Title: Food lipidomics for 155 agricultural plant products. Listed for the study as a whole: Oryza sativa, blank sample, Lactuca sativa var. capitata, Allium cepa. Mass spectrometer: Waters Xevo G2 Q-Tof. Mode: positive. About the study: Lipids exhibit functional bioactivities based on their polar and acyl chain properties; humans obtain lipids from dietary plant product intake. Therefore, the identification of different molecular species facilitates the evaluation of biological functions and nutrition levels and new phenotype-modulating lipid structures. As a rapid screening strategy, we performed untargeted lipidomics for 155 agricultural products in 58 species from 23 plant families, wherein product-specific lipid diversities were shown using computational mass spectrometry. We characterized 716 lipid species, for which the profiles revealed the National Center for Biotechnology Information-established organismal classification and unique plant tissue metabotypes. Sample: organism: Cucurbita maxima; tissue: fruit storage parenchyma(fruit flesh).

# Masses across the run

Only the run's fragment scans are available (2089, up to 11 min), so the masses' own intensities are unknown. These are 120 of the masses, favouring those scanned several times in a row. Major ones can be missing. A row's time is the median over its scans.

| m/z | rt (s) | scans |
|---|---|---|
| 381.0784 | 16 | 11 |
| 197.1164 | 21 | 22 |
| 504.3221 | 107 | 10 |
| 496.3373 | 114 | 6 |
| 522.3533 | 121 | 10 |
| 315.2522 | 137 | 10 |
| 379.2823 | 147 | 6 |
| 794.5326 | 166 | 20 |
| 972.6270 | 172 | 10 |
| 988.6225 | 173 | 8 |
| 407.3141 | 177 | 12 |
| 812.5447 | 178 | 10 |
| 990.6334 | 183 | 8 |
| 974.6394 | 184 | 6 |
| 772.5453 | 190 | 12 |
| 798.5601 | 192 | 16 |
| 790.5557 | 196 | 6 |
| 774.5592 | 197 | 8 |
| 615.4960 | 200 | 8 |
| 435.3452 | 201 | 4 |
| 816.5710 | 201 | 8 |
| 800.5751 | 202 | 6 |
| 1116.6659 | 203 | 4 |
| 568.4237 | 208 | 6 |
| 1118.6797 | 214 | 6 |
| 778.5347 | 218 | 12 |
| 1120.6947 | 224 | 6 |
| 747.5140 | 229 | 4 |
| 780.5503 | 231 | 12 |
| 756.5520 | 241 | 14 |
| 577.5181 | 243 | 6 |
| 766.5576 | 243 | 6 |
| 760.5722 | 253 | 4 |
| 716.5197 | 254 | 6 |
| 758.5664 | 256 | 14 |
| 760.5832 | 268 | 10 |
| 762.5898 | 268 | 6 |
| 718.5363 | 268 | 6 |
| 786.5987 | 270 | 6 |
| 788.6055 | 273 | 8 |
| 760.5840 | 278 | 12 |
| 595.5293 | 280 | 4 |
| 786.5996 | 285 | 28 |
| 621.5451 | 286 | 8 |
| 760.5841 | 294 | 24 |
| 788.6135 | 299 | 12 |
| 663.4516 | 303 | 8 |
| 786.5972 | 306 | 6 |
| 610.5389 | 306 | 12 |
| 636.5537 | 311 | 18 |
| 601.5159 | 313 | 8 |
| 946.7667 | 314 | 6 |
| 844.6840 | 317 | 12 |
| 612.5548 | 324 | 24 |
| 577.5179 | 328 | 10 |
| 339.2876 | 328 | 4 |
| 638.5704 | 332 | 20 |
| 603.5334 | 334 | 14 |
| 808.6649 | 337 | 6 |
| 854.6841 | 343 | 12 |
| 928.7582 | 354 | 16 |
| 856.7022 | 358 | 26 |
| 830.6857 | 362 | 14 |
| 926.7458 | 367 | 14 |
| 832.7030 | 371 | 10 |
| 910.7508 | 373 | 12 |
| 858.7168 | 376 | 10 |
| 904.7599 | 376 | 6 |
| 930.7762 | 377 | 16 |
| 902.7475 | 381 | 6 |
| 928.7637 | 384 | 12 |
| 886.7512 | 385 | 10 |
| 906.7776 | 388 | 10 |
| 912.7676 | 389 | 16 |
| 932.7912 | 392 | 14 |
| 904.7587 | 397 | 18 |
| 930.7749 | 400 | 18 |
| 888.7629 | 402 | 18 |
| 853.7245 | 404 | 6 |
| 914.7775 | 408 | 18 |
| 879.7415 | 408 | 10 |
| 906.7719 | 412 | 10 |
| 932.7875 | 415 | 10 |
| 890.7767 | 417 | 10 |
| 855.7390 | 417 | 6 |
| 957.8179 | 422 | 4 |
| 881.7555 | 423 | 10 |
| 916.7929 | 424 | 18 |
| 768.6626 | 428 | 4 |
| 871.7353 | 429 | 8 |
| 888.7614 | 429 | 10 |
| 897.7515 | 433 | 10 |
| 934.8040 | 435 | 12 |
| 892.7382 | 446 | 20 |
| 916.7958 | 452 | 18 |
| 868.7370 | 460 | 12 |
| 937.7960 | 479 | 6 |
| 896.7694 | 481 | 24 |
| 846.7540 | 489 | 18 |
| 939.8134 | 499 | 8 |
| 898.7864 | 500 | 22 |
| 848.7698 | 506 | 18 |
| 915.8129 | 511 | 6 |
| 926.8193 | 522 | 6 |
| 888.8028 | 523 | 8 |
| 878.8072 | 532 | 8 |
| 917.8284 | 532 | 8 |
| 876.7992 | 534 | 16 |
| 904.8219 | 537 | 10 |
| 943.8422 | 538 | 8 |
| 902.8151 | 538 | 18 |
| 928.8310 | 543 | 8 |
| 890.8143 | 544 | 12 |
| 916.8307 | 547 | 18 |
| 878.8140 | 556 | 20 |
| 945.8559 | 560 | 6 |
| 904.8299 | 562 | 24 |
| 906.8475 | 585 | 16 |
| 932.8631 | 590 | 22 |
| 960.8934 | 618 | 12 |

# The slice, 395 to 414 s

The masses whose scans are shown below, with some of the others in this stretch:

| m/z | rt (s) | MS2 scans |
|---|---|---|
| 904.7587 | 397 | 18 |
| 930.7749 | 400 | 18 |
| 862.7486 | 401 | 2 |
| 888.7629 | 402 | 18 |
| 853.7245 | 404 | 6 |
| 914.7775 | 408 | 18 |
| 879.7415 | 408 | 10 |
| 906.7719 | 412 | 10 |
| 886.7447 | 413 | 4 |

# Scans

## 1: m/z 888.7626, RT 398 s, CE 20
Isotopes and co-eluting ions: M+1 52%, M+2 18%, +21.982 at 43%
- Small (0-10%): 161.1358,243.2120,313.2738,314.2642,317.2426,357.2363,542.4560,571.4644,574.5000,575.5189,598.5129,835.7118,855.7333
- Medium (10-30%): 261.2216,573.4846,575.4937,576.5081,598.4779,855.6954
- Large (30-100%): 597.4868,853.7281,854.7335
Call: The ion is C55H102NO7+. (p = 0.99).
Peak assignments:
243.2120 C18H27+
261.2216 C18H29O+
313.2738 C19H37O3+
542.4560 C35H60NO3+
573.4846 C37H65O4+
575.4937 C36H65NO4+•
576.5081 C37H68O4+•
835.7118 C55H95O5+ (2 H2O + NH3 lost)
853.7281 C55H97O6+ (H2O + NH3 lost)
854.7335 C55H98O6+•

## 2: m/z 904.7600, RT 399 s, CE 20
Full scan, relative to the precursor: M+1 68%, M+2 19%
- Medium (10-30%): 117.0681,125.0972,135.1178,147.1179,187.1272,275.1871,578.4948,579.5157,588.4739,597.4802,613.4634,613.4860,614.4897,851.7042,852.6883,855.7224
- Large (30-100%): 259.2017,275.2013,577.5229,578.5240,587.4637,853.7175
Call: The ion is C55H102NO8+. (p = 0.95).
Peak assignments:
125.0972 C8H13O+
135.1178 C10H15+
147.1179 C11H15+
275.1871 C14H27O5+
275.2013 C18H27O2+
577.5229 C37H69O4+
587.4637 C37H63O5+
588.4739 C37H64O5+•
613.4634 C35H65O8+
614.4897 C39H66O5+•
853.7175 C54H95NO6+•

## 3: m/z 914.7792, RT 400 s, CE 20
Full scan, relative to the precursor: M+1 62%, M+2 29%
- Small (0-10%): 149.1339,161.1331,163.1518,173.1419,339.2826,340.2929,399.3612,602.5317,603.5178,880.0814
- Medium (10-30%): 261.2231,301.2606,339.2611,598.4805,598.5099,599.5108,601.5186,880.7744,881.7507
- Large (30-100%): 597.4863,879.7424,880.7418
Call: The ion is C57H104NO7+. (p = 0.93). Likely class: Glycerolipids.
Peak assignments:
161.1331 C12H17+
261.2231 C18H29O+
399.3612 C28H47O+
597.4863 C39H65O4+
601.5186 C39H69O4+
602.5317 C35H72NO6+
603.5178 C35H71O7+
879.7424 C57H99O6+ (H2O + NH3 lost)
880.7418 C56H98NO6+
881.7507 C56H99NO6+•

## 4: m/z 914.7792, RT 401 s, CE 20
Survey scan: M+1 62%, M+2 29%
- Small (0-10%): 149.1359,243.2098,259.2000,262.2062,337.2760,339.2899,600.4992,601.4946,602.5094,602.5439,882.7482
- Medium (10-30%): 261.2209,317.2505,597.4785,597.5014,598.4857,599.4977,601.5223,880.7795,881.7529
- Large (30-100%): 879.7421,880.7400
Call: The ion is C57H104NO7+. (p = 0.98). Likely class: Glycerolipids.
Peak assignments:
243.2098 C18H27+
261.2209 C18H29O+
339.2899 C21H39O3+
597.4785 C38H63NO4+•
598.4857 C38H64NO4+
601.5223 C39H69O4+
879.7421 C57H99O6+ (H2O + NH3 lost)
880.7400 C56H98NO6+
881.7529 C56H99NO6+•

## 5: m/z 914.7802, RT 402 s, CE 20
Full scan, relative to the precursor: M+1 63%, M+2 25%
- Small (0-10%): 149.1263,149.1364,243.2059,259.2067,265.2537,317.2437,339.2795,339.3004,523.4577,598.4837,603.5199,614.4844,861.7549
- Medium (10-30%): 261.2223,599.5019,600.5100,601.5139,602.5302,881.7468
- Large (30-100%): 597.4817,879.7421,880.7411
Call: The ion is C57H104NO7+. (p = 0.98). Likely class: Glycerolipids.
Peak assignments:
261.2223 C18H29O+
599.5019 C39H67O4+
600.5100 C39H68O4+•
602.5302 C39H70O4+•
861.7549 C54H101O7+ (C3H3N lost)
879.7421 C57H99O6+ (H2O + NH3 lost)
880.7411 C56H98NO6+

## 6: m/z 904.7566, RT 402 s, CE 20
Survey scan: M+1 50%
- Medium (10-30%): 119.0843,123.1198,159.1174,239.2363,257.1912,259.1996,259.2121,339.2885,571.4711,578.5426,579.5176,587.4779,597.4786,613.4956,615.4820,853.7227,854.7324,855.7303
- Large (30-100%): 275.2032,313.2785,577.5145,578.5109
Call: Best ion formula, uncertain: C55H102NO8+.

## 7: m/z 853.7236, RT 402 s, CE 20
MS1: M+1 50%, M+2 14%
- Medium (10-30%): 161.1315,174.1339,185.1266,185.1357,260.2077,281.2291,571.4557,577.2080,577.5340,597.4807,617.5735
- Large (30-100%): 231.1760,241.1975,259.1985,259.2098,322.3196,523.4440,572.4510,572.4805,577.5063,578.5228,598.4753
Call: Best ion formula, uncertain: C55H97O6+. This scan alone may not settle the call. Some main peaks are unassigned, so the spectrum may be mixed.

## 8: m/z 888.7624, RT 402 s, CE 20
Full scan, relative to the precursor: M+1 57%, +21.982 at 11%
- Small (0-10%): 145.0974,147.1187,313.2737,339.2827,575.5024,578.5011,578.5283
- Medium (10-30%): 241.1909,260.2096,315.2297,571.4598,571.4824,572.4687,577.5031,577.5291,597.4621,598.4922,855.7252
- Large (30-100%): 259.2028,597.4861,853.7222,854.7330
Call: Likely formula C55H98O7 ([M+NH4]+, ion C55H102NO7+). (p = 0.90). Likely class: Glycerolipids. This scan alone may not settle the call.
Peak assignments:
313.2737 C19H37O3+
315.2297 C21H31O2+
572.4687 C36H62NO4+
575.5024 C37H67O4+
577.5031 C33H69O7+
578.5011 C32H68NO7+
597.4621 C34H63NO7+•
598.4922 C39H66O4+•
853.7222 C55H97O6+ (H2O + NH3 lost)
854.7330 C55H98O6+•

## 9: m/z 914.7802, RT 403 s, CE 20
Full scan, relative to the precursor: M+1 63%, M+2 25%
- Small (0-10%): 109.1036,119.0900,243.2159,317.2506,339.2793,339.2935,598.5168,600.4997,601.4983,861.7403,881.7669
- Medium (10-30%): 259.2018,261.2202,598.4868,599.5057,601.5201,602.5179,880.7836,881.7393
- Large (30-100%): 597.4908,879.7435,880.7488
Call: Best ion formula, uncertain: C57H104NO7+.
Peak assignments:
261.2202 C18H29O+
597.4908 C39H65O4+
598.4868 C38H64NO4+
599.5057 C39H67O4+
600.4997 C38H66NO4+
601.5201 C39H69O4+
602.5179 C38H68NO4+
879.7435 C57H99O6+ (H2O + NH3 lost)

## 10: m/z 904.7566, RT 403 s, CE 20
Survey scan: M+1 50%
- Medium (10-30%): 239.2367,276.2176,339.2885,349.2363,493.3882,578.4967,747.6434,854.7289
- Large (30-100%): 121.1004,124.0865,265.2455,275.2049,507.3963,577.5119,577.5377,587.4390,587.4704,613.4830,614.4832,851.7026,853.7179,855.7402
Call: The ion is C55H102NO8+. This scan alone may not settle the call.

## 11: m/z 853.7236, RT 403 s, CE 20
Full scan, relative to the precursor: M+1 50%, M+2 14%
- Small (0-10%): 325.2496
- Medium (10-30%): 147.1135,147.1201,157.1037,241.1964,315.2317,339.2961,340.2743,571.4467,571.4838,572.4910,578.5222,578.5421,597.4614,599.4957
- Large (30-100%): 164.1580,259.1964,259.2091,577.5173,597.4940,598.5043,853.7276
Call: Elutes with scan 8, and together they fit one molecule, C55H98O7, as [M+NH4]+ there and [M+H-H2O]+ here. So this ion is probably C55H97O6+.

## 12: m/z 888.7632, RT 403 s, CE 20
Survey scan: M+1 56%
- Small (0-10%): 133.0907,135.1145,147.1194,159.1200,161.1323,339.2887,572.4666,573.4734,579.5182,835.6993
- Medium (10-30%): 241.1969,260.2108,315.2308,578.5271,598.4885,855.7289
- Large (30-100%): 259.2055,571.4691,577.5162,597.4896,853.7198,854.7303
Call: The ion is C55H102NO7+. (p = 0.96). Likely class: Glycerolipids.
Peak assignments:
161.1323 C12H17+
259.2055 C18H27O+
315.2308 C21H31O2+
339.2887 C21H39O3+
571.4691 C37H63O4+
572.4666 C36H62NO4+
577.5162 C37H69O4+
854.7303 C55H98O6+•
855.7289 C54H97NO6+•

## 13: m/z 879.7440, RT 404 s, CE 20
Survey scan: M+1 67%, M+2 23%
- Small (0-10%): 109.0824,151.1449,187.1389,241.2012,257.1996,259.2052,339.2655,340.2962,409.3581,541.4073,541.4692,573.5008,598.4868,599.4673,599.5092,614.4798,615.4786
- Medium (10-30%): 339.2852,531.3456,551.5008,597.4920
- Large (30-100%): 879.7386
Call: Best ion formula, uncertain: C57H99O6+.

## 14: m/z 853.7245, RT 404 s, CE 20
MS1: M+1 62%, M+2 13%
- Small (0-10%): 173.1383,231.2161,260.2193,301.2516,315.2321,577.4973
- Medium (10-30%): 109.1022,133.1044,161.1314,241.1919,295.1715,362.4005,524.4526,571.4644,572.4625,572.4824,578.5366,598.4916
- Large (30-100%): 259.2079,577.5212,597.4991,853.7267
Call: Elutes with scan 8, and together they fit one molecule, C55H98O7, as [M+NH4]+ there and [M+H-H2O]+ here. That would make the ion C55H97O6+.

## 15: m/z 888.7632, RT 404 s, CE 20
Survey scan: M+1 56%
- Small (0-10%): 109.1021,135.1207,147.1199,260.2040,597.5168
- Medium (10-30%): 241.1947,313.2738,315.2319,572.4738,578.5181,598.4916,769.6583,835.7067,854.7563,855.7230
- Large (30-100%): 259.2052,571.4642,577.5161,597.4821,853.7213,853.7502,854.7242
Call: The ion is C55H102NO7+. (p = 0.94). Likely class: Glycerolipids. This scan alone may not settle the call.
Peak assignments:
109.1021 C8H13+
241.1947 C18H25+
259.2052 C18H27O+
313.2738 C19H37O3+
315.2319 C21H31O2+
577.5161 C37H69O4+
598.4916 C39H66O4+•
769.6583 C49H87NO5+•
853.7502 C55H99NO5+•
854.7242 C54H96NO6+

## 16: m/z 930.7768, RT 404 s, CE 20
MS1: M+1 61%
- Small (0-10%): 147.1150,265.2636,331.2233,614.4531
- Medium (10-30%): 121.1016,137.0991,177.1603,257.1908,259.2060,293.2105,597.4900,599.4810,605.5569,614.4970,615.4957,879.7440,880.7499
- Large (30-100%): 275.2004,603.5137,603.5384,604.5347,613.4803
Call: Best ion formula, uncertain: C57H104NO8+. (p = 0.84). Likely class: Glycerolipids.
Peak assignments:
121.1016 C9H13+
257.1908 C18H25O+
259.2060 C18H27O+
275.2004 C18H27O2+
293.2105 C18H29O3+
597.4900 C39H65O4+
603.5384 C39H71O4+
605.5569 C42H71NO+•
613.4803 C39H65O5+
614.4970 C35H68NO7+
615.4957 C39H67O5+

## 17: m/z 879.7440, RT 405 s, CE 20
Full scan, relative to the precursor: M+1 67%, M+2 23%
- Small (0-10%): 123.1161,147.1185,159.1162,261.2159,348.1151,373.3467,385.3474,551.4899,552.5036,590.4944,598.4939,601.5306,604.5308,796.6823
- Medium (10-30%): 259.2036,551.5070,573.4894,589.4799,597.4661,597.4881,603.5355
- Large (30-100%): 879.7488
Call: Best ion formula, uncertain: C57H99O6+.

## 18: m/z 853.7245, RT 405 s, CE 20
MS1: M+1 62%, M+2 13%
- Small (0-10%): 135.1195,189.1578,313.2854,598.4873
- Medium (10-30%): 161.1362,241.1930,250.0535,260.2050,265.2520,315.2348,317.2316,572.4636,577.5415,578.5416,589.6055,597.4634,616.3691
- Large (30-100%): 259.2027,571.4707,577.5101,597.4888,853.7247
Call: Appears at about the same time as scan 8, and together they fit one molecule, C55H98O7, as [M+NH4]+ there and [M+H-H2O]+ here. That would make the ion C55H97O6+.

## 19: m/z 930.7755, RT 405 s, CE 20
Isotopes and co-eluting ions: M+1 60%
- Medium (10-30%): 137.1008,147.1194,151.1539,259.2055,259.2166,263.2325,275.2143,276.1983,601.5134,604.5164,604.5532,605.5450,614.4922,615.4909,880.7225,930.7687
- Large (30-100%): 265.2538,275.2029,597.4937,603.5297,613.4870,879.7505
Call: Best ion formula, uncertain: C57H104NO8+. This scan alone may not settle the call.

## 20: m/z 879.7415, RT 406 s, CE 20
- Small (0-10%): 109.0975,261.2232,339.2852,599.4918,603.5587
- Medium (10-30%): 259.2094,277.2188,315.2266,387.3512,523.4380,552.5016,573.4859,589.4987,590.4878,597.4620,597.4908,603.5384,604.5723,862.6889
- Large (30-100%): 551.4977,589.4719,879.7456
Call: Best ion formula, uncertain: C57H99O6+. Some main peaks are unassigned, so the spectrum may be mixed.

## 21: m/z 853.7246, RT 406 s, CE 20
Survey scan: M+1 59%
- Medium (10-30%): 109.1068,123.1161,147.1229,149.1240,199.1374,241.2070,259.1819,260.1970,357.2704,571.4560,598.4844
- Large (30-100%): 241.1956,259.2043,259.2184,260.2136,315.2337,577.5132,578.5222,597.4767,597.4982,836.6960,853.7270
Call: Comes out with scan 8, and the two masses fit one molecule, C55H98O7, as [M+NH4]+ there and [M+H-H2O]+ here. So this ion is probably C55H97O6+.

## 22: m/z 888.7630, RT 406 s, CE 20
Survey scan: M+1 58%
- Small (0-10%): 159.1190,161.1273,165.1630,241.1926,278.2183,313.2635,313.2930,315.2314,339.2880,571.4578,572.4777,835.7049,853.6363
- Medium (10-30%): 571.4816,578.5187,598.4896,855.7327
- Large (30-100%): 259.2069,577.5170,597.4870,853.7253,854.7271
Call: The ion is C55H102NO7+. (p = 0.94). Likely class: Glycerolipids. This scan alone may not settle the call.
Peak assignments:
165.1630 C12H21+
259.2069 C18H27O+
315.2314 C21H31O2+
339.2880 C21H39O3+
571.4578 C33H63O7+
577.5170 C37H69O4+
853.7253 C55H97O6+ (H2O + NH3 lost)
854.7271 C54H96NO6+

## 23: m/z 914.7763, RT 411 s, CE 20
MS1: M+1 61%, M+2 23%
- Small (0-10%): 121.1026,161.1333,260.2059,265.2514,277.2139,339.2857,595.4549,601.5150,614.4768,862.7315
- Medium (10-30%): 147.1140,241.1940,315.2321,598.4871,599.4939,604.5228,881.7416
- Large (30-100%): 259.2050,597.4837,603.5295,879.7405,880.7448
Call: The ion is C57H104NO7+. (p = 0.99).
Peak assignments:
161.1333 C12H17+
241.1940 C18H25+
259.2050 C18H27O+
265.2514 C18H33O+
315.2321 C21H31O2+
595.4549 C35H63O7+
597.4837 C39H65O4+
599.4939 C38H65NO4+•
601.5150 C39H69O4+
614.4768 C38H64NO5+
862.7315 C56H96NO5+
879.7405 C57H99O6+ (H2O + NH3 lost)
880.7448 C56H98NO6+
881.7416 C56H99NO6+•

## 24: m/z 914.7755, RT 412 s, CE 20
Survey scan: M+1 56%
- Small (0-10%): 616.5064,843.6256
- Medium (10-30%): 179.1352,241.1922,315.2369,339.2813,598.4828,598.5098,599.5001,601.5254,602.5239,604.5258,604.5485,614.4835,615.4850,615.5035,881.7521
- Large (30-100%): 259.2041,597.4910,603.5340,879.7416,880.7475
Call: The ion is C57H104NO7+. (p = 0.99). Likely class: Glycerolipids.
Peak assignments:
259.2041 C18H27O+
597.4910 C39H65O4+
598.4828 C38H64NO4+
599.5001 C39H67O4+
602.5239 C39H70O4+•
603.5340 C39H71O4+
604.5485 C35H74NO6+
615.4850 C38H65NO5+•
879.7416 C57H99O6+ (H2O + NH3 lost)
880.7475 C57H100O6+•

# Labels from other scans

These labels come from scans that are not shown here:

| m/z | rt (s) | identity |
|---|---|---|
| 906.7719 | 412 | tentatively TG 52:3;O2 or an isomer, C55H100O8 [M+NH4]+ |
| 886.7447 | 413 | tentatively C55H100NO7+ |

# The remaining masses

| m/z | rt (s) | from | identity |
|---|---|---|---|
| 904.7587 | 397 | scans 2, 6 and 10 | C55H102NO8+ |
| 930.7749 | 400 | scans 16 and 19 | tentatively C57H104NO8+ |
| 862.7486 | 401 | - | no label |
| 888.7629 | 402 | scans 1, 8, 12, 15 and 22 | probably C55H98O7 [M+NH4]+ |
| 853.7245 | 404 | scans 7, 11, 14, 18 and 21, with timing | probably [M+H-H2O]+ of the molecule that gives 888.7629 (C55H98O7) |
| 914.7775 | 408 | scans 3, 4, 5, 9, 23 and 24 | C57H104NO7+ |
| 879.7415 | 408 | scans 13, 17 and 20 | tentatively C57H99O6+ |

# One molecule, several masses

- At 402 s, 2 masses probably come from one molecule, C55H98O7: 888.7629 [M+NH4]+ and 853.7245 [M+H-H2O]+.